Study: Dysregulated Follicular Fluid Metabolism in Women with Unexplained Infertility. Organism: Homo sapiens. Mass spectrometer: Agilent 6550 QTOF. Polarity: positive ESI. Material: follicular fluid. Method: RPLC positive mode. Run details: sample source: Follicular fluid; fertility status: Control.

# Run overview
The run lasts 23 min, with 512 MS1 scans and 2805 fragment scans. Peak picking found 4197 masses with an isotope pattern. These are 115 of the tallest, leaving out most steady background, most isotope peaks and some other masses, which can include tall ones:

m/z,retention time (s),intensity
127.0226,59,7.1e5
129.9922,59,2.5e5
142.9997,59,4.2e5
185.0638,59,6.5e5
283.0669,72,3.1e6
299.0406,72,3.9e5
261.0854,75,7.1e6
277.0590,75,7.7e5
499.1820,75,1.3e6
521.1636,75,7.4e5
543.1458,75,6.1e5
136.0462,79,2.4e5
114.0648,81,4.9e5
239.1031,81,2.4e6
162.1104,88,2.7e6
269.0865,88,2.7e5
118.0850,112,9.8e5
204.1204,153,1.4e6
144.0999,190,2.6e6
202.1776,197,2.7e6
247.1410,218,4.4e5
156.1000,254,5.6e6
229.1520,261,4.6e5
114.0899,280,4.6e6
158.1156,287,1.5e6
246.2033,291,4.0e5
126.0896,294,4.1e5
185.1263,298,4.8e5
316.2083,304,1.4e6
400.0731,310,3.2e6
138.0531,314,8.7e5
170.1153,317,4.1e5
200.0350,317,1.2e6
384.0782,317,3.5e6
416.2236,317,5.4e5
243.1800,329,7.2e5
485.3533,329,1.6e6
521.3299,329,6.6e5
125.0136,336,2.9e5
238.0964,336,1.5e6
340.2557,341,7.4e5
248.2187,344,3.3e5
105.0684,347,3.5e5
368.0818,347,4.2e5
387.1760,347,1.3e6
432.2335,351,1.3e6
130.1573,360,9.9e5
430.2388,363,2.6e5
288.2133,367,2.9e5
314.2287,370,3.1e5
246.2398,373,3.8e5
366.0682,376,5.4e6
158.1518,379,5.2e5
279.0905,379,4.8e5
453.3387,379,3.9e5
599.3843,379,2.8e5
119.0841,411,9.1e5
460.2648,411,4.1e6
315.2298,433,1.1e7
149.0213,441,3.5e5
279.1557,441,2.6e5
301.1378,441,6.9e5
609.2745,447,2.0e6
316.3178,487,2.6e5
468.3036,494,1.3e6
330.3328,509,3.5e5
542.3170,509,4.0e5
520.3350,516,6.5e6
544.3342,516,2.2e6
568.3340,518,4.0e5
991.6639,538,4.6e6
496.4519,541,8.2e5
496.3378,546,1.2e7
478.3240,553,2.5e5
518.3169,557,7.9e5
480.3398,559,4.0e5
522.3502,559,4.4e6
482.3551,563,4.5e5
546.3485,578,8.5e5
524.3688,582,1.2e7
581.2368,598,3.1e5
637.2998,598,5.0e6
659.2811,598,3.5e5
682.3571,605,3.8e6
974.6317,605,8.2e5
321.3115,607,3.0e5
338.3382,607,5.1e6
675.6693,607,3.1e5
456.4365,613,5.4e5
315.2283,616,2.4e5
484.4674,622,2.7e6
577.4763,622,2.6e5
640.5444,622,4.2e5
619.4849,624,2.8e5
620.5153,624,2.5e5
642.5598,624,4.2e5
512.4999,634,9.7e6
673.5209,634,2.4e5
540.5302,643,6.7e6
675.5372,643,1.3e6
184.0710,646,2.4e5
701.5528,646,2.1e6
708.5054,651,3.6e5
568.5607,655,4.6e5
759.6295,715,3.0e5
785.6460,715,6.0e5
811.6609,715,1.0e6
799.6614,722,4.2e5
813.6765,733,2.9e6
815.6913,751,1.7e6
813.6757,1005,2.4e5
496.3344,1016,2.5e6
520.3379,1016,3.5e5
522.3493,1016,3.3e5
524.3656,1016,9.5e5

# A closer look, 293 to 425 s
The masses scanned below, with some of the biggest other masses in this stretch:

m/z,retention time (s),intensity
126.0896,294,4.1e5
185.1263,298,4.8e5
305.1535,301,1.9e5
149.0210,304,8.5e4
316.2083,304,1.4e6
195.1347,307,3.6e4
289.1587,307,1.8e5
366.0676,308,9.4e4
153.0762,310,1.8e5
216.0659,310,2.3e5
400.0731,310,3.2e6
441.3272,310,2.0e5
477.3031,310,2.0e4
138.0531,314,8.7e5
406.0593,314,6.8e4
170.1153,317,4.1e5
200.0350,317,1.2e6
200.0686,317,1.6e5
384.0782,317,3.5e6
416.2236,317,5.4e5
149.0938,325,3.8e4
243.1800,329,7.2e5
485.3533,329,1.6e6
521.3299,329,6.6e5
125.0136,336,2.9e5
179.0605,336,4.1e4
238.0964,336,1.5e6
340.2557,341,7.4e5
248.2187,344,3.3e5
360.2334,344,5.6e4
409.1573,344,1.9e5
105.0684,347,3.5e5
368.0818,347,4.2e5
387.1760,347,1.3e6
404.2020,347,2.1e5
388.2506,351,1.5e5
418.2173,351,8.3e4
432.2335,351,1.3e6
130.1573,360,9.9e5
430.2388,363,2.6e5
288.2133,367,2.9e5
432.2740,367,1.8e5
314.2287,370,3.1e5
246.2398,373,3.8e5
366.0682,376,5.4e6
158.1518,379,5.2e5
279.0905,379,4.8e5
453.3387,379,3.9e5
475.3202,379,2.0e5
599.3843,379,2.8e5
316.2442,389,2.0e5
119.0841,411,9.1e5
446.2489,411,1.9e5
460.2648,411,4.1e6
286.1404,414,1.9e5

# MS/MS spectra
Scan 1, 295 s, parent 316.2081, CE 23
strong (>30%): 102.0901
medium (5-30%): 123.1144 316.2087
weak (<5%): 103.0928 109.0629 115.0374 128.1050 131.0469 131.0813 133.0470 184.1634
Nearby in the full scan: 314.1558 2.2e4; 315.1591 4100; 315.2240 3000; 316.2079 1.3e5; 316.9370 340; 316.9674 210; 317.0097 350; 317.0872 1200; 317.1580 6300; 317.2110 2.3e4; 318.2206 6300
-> Likely formula C16H29NO5 ([M+H]+, ion C16H30NO5+). Estimated probability 0.91. Likely class: Fatty Acyls.
Peaks: m/z 102.0901 C5H12NO+; m/z 316.2087 precursor
Chance of each structure for C16H29NO5 [M+H]+: COC(=O)CCC(=O)OCCN1C(C)(C)CC(O)CC1(C)C 0.08; CC1(C)CC(OC(=O)CCCC(=O)O)CC(C)(C)N1CCO (in silico) 0.03; COC(=O)CCC(=O)OC1CC(C)(C)N(CCO)C(C)(C)C1 (in silico) 0.03; none of these 0.86

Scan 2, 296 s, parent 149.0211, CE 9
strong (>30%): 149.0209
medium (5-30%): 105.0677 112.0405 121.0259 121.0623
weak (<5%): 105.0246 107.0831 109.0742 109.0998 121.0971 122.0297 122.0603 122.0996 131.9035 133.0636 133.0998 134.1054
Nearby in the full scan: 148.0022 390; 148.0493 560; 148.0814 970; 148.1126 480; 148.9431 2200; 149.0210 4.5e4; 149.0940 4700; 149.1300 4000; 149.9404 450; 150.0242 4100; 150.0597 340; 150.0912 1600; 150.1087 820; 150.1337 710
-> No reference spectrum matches. No formula scored well. Neutral losses: CO to 121.0259.

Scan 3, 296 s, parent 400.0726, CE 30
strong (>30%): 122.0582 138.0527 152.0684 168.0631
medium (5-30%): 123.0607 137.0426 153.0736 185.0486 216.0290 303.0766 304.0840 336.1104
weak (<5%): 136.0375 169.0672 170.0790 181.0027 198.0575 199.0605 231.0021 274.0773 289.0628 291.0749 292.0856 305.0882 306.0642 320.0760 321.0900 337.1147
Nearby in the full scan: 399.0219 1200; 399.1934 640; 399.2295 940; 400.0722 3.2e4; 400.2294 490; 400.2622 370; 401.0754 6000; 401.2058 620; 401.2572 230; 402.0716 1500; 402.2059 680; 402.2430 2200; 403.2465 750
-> Tentatively COc1ccnc(CS(=O)(=O)c2nc3ccc(OC(F)F)cc3[nH]2)c1OC (C16H15F2N3O5S, [M+H]+). Estimated probability 0.59.
Peaks: m/z 122.0582 C7H8NO+; m/z 152.0684 C8H10NO2+; m/z 185.0486 C11H6FN2+; m/z 216.0290 C8H7FNO5+
Chance of each structure for C16H15F2N3O5S [M+H]+: COc1ccnc(CS(=O)(=O)c2nc3ccc(OC(F)F)cc3[nH]2)c1OC 0.59; none of these 0.41

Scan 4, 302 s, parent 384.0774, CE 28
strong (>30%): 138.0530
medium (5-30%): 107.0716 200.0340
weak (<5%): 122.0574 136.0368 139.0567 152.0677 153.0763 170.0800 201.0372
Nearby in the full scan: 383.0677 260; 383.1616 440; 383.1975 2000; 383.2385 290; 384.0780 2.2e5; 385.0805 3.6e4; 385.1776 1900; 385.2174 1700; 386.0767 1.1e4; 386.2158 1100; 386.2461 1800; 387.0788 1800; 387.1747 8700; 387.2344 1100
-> Tentatively Pantoprazole, COc1ccnc(CS(=O)c2nc3cc(OC(F)F)ccc3[nH]2)c1OC (C16H15F2N3O4S, [M+H]+). Estimated probability 0.55. Likely class: Benzimidazoles.
Peaks: m/z 138.0530 C7H8NO2+; m/z 200.0340 C8H7FNO4+
Chance of each structure for C16H15F2N3O4S [M+H]+: Pantoprazole, COc1ccnc(CS(=O)c2nc3cc(OC(F)F)ccc3[nH]2)c1OC 0.55; none of these 0.45

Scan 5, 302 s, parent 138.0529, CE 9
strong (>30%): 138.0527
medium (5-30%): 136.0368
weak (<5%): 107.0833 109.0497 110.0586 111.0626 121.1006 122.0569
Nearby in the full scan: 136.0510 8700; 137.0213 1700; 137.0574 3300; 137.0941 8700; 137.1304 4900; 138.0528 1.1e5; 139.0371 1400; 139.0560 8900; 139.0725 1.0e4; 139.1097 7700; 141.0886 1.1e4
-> Comes out with scan 4, which has this ion among its fragments, so it may be a piece broken off in the ion source. Without that clue: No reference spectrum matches. No formula scored well. Neutral losses: CO to 110.0586.

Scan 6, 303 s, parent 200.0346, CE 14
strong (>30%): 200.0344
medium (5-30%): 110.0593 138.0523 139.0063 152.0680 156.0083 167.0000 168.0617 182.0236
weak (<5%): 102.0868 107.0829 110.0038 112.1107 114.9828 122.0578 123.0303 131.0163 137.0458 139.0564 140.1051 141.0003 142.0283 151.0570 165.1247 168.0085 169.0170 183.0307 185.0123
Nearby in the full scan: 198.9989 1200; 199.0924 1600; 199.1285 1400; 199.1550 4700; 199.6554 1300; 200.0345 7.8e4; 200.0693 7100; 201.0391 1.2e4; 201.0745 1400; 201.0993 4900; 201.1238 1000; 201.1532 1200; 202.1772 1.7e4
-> Elutes with scan 4, which has this ion among its fragments, so it may be a piece formed before the scan. From this scan alone: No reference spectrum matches. No formula scored well. Neutral losses: H2O to 182.0236, CH4O to 168.0085.

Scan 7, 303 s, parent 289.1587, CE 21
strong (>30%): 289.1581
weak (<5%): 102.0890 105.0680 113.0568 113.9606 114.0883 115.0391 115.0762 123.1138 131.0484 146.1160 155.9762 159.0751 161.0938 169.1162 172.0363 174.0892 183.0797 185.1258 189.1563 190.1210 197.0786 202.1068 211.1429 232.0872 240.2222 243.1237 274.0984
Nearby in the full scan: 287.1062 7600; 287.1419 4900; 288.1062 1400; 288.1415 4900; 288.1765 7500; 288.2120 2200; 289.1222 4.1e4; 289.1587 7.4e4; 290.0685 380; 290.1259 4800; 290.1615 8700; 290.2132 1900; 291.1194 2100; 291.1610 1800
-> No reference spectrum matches. No formula scored well. Small ions: 159.0751 C6H11N2O3+.

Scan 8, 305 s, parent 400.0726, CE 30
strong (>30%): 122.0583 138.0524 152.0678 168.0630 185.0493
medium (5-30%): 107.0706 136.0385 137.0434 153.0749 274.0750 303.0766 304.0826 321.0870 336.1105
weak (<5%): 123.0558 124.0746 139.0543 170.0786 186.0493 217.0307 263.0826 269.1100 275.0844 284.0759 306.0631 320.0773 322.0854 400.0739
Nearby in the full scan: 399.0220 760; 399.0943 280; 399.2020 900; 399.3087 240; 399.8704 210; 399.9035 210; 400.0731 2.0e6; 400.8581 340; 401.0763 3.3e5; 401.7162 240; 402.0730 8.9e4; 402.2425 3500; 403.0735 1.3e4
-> Ion formula C16H16F2N3O5S+; adduct and structure open.

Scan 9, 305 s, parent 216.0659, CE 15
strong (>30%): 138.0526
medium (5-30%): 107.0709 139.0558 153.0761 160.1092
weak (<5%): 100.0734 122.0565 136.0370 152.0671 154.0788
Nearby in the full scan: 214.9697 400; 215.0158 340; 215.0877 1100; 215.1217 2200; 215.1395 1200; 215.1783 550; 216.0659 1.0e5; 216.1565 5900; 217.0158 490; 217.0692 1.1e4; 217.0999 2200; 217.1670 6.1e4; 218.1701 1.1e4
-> Ion formula probably C9H14NO3S+. The call may need more than this one scan. Some main peaks are unassigned, so the spectrum may be mixed.

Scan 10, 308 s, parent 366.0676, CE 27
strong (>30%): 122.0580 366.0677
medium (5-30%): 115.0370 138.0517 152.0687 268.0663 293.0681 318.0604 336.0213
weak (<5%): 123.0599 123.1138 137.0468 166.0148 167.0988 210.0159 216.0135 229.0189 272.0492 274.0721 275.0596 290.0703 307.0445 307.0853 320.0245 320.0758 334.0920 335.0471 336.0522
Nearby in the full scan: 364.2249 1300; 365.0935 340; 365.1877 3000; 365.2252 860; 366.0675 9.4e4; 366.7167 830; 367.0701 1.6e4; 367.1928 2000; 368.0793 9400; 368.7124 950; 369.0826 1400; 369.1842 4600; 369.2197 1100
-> Ion formula C16H14F2N3O3S+; adduct and structure open.

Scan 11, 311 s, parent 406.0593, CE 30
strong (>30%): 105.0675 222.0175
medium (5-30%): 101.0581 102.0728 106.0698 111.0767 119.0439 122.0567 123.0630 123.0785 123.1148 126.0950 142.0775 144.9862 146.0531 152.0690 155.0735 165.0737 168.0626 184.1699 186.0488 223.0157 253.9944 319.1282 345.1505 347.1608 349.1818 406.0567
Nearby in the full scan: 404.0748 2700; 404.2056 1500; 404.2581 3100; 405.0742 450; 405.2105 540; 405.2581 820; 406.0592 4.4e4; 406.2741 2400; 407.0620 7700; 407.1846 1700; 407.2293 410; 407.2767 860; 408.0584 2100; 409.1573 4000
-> Elutes with scan 4, and together they fit one molecule, C16H15F2N3O4S, as [M+H]+ there and [M+Na]+ here. [M+Na]+ of C16H15F2N3O4S, probably Pantoprazole, COc1ccnc(CS(=O)c2nc3cc(OC(F)F)ccc3[nH]2)c1OC. Estimated probability 0.80. Likely class: Benzimidazoles. This ion alone may not settle the call.
Peaks: m/z 101.0581 C5H9O2+; m/z 119.0439 C3H7N2O3+; m/z 122.0567 C5H9NNaO+; m/z 152.0690 C8H10NO2+ (piece *Cc1nccc(OC)c1OC); m/z 168.0626 C6H11NNaO3+; m/z 406.0567 precursor

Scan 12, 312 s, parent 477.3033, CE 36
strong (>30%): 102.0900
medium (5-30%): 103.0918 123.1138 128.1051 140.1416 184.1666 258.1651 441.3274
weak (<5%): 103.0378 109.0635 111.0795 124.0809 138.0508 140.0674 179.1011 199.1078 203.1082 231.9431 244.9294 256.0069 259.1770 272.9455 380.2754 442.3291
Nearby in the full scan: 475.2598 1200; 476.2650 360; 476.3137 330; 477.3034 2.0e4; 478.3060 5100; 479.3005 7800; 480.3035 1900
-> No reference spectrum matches. No formula scored well. Neutral losses: HCl to 441.3274. Small ions: 140.1416 C9H18N+.

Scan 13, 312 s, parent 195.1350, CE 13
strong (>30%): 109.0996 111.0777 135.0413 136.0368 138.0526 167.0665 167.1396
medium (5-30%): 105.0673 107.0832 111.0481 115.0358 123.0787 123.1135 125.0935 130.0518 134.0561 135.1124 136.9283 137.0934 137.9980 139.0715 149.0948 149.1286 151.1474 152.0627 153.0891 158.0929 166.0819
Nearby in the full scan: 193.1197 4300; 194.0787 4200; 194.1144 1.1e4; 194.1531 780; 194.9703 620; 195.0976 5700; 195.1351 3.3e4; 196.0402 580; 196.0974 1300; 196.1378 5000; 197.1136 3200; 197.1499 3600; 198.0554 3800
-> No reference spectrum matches. No formula scored well. Neutral losses: CO to 167.1396, C3H6 to 153.0891, CH2O2 to 149.1286, C4H8 to 139.0715. Small ions: 109.0996 C8H13+.

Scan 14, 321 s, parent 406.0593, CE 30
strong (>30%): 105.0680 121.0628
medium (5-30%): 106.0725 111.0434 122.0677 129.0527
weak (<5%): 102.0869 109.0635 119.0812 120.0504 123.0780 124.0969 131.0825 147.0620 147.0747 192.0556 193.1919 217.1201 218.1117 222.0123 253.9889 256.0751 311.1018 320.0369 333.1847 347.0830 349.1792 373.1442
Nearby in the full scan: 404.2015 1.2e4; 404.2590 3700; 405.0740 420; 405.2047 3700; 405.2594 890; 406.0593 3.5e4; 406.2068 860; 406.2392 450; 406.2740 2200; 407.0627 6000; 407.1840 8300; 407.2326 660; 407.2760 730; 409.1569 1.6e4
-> This mass peaks at the same time as that of scan 4, and the two masses fit one molecule, C16H15F2N3O4S, as [M+H]+ there and [M+Na]+ here. [M+Na]+ of C16H15F2N3O4S, probably Pantoprazole, COc1ccnc(CS(=O)c2nc3cc(OC(F)F)ccc3[nH]2)c1OC. Estimated probability 0.83. Likely class: Benzimidazoles. This ion alone may not settle the call.
Peaks: m/z 129.0527 C6H9O3+

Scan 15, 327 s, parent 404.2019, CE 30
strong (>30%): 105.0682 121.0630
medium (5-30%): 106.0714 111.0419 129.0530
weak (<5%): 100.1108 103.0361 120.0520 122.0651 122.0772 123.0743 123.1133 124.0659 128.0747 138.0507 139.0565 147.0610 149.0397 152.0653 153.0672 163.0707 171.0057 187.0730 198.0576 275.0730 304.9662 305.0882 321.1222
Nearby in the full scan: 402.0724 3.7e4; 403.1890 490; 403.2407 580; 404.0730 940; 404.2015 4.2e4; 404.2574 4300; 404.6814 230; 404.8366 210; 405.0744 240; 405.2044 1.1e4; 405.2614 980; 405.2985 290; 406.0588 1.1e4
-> Likely formula C22H26O6 ([M+NH4]+, ion C22H30NO6+). Estimated probability 0.93.
Peaks: m/z 105.0682 C8H9+; m/z 121.0630 C8H9O+; m/z 129.0530 C6H9O3+
Chance of each structure for C22H26O6 [M+NH4]+: Cc1ccc(C2OC3COC(c4ccc(C)cc4)OC3C(C(O)CO)O2)cc1 0.47; Cc1ccc(C2OCC(C(O)C(O)C3COC(c4ccc(C)cc4)O3)O2)cc1 0.09; Cc1ccccc1C1OC2COC(c3ccccc3C)OC2C(C(O)CO)O1 0.04; Cc1ccc(C2OCC(C3OC(c4ccc(C)cc4)OC3C(O)CO)O2)cc1 0.03; none of these 0.37

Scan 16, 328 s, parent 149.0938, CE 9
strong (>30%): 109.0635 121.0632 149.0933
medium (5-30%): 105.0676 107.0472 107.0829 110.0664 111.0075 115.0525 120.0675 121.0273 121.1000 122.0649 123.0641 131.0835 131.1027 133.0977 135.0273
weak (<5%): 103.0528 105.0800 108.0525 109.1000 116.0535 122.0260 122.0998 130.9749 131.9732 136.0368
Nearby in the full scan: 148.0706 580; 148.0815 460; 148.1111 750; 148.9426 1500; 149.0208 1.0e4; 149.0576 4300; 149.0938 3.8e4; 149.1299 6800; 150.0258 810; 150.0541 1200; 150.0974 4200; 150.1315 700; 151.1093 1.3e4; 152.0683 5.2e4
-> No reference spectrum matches. No formula scored well. Neutral losses: CO to 121.1000, C2H4 to 121.0632, C2H2O to 107.0829, C3H6 to 107.0472. Small ions: 131.0835 C10H11+, 121.1000 C9H13+, 109.1000 C8H13+.

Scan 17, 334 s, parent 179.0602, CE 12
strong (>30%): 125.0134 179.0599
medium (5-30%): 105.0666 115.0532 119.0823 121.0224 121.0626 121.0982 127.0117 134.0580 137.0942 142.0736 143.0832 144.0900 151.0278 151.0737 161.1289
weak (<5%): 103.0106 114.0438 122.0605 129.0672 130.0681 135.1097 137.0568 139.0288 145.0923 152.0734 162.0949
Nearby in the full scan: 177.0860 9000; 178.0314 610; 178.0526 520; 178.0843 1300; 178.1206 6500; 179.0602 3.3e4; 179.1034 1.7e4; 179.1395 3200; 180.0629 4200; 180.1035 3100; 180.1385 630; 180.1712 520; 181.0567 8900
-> Ion formula C11H12Cl+; adduct and structure open. May be an in-source fragment. Estimated probability 0.98.
Peaks: m/z 115.0532 C9H7+ loss of C2H5Cl; m/z 125.0134 C7H6Cl+ loss of C4H6; m/z 179.0599 precursor

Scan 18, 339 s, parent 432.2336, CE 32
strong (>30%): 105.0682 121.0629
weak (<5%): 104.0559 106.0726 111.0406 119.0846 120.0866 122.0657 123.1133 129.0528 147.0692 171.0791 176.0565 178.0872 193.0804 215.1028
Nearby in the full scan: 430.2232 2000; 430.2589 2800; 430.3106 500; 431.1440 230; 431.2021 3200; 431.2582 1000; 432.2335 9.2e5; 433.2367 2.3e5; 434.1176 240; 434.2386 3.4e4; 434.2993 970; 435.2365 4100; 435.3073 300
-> Likely formula C24H30O6 ([M+NH4]+, ion C24H34NO6+). Estimated probability 0.99.
Peaks: m/z 105.0682 C8H9+; m/z 121.0629 C8H9O+; m/z 171.0791 C12H11O+

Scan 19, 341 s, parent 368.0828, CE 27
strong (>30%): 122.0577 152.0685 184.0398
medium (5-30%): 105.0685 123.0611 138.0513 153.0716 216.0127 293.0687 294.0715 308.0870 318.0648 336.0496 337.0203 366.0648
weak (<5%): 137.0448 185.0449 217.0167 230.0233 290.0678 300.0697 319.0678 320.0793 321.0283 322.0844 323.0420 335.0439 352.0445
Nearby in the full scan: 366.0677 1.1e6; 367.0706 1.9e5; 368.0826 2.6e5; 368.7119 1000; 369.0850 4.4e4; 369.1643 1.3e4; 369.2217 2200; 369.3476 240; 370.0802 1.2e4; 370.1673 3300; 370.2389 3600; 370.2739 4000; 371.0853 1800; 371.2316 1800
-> Ion formula C16H16F2N3O3S+; adduct and structure open.

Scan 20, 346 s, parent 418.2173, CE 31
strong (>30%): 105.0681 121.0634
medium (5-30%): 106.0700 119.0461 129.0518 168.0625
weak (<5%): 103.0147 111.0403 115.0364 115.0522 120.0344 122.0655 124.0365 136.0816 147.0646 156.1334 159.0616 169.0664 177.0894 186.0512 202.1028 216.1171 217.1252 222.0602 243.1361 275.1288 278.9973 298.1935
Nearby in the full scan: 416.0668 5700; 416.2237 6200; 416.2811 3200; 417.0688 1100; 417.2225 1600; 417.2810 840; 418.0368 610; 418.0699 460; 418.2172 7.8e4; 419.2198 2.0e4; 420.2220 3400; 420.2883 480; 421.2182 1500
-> Formula C22H29N5O2 ([M+Na]+), rings plus double bonds: 11. No structure assigned.
Peaks: m/z 103.0147 C5H4NaO+; m/z 105.0681 C8H9+; m/z 111.0403 C4H8NaO2+; m/z 119.0461 C6H8NaO+; m/z 121.0634 C8H9O+

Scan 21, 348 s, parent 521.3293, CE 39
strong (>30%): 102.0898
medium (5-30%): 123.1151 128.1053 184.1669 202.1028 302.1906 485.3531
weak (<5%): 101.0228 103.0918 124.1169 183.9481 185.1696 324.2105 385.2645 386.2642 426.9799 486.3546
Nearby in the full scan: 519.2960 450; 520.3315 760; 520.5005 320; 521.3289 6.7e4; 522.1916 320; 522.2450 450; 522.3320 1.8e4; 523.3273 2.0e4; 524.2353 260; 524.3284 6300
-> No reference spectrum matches. No formula scored well. Neutral losses: HCl to 485.3531. Small ions: 123.1151 C9H15+.

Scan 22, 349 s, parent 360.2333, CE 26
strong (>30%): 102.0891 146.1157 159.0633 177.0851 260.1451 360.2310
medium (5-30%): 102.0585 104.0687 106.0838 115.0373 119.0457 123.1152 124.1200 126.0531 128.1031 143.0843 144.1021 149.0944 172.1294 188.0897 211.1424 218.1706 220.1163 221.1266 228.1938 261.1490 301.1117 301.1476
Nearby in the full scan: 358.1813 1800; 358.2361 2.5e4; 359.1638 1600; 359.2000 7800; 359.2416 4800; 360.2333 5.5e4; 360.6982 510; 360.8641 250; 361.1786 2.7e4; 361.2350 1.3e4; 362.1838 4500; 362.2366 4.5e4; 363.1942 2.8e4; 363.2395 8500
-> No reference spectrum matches. No formula scored well. Small ions: 143.0843 C11H11+, 123.1152 C9H15+, 115.0373 C5H7O3+.

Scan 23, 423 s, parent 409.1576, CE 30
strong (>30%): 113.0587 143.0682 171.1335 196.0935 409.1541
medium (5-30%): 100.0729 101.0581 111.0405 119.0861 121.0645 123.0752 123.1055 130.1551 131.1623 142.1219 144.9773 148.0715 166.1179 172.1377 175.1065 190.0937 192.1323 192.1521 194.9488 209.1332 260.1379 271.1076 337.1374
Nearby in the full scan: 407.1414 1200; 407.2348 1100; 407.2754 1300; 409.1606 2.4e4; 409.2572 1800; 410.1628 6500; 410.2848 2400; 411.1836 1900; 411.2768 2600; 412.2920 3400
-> This mass peaks at the same time as that of scan 15, and together they fit one molecule, C22H26O6, as [M+NH4]+ there and [M+Na]+ here. Going by this scan only: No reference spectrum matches. No formula scored well. Small ions: 142.1219 C8H16NO+, 121.0645 C8H9O+.

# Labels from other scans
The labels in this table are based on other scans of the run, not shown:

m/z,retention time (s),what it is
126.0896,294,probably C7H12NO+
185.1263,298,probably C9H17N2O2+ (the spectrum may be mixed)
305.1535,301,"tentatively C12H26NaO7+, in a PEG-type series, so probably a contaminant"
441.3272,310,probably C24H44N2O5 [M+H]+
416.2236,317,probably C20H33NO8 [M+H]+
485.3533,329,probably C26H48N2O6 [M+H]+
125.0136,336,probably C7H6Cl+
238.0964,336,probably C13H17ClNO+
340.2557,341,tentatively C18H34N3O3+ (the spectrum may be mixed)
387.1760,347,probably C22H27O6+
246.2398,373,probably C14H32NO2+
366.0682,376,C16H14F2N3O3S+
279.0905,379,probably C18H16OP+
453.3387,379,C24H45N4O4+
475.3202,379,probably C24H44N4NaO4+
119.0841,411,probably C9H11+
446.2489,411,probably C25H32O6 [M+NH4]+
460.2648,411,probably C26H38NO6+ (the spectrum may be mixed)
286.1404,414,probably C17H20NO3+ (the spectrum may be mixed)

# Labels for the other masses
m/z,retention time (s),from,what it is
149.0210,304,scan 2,not assigned
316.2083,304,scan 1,probably C16H29NO5 [M+H]+
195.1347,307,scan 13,not assigned
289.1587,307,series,"likely an ethoxylated polymer, in a series with steps of C2H4O"
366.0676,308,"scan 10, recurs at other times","probably C16H14F2N3O3S+ (perhaps background, or a peak's tail)"
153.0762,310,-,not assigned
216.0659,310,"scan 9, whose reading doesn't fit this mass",not assigned
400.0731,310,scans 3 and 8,"tentatively COc1ccnc(CS(=O)(=O)c2nc3ccc(OC(F)F)cc3[nH]2)c1OC, C16H15F2N3O5S [M+H]+"
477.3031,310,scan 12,not assigned
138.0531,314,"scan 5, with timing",probably an in-source fragment of the molecule that gives 384.0782 (tentatively Pantoprazole)
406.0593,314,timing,probably [M+Na]+ of the molecule that gives 384.0782 (tentatively Pantoprazole)
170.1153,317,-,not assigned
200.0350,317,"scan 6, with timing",probably an in-source fragment of the molecule that gives 384.0782 (tentatively Pantoprazole)
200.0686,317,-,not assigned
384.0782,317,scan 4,"tentatively Pantoprazole, C16H15F2N3O4S [M+H]+"
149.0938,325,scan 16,not assigned
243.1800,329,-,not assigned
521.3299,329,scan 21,not assigned
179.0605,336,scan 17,probably C11H12Cl+
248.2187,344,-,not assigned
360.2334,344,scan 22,not assigned
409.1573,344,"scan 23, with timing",probably [M+Na]+ of the molecule that gives 404.2020 (C22H26O6)
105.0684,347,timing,probably an in-source fragment of the molecule that gives 432.2335 (C24H30O6)
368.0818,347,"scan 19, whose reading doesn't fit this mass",not assigned
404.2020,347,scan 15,probably C22H26O6 [M+NH4]+
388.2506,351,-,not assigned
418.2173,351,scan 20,probably C22H29N5O2 [M+Na]+
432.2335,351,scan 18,probably C24H30O6 [M+NH4]+
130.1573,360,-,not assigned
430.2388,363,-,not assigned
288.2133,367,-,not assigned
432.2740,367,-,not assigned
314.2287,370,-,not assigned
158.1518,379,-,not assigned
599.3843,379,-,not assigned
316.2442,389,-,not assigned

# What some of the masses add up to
- At 317 s, 4 masses probably come from one molecule, tentatively Pantoprazole (C16H15F2N3O4S): 384.0782 [M+H]+, 406.0593 [M+Na]+, 138.0531 fragment and 200.0350 fragment.
- At 347 s, 2 masses probably come from one molecule, C22H26O6: 404.2020 [M+NH4]+ and 409.1573 [M+Na]+.
- At 351 s, 2 masses probably come from one molecule, C24H30O6: 432.2335 [M+NH4]+ and 105.0684 fragment.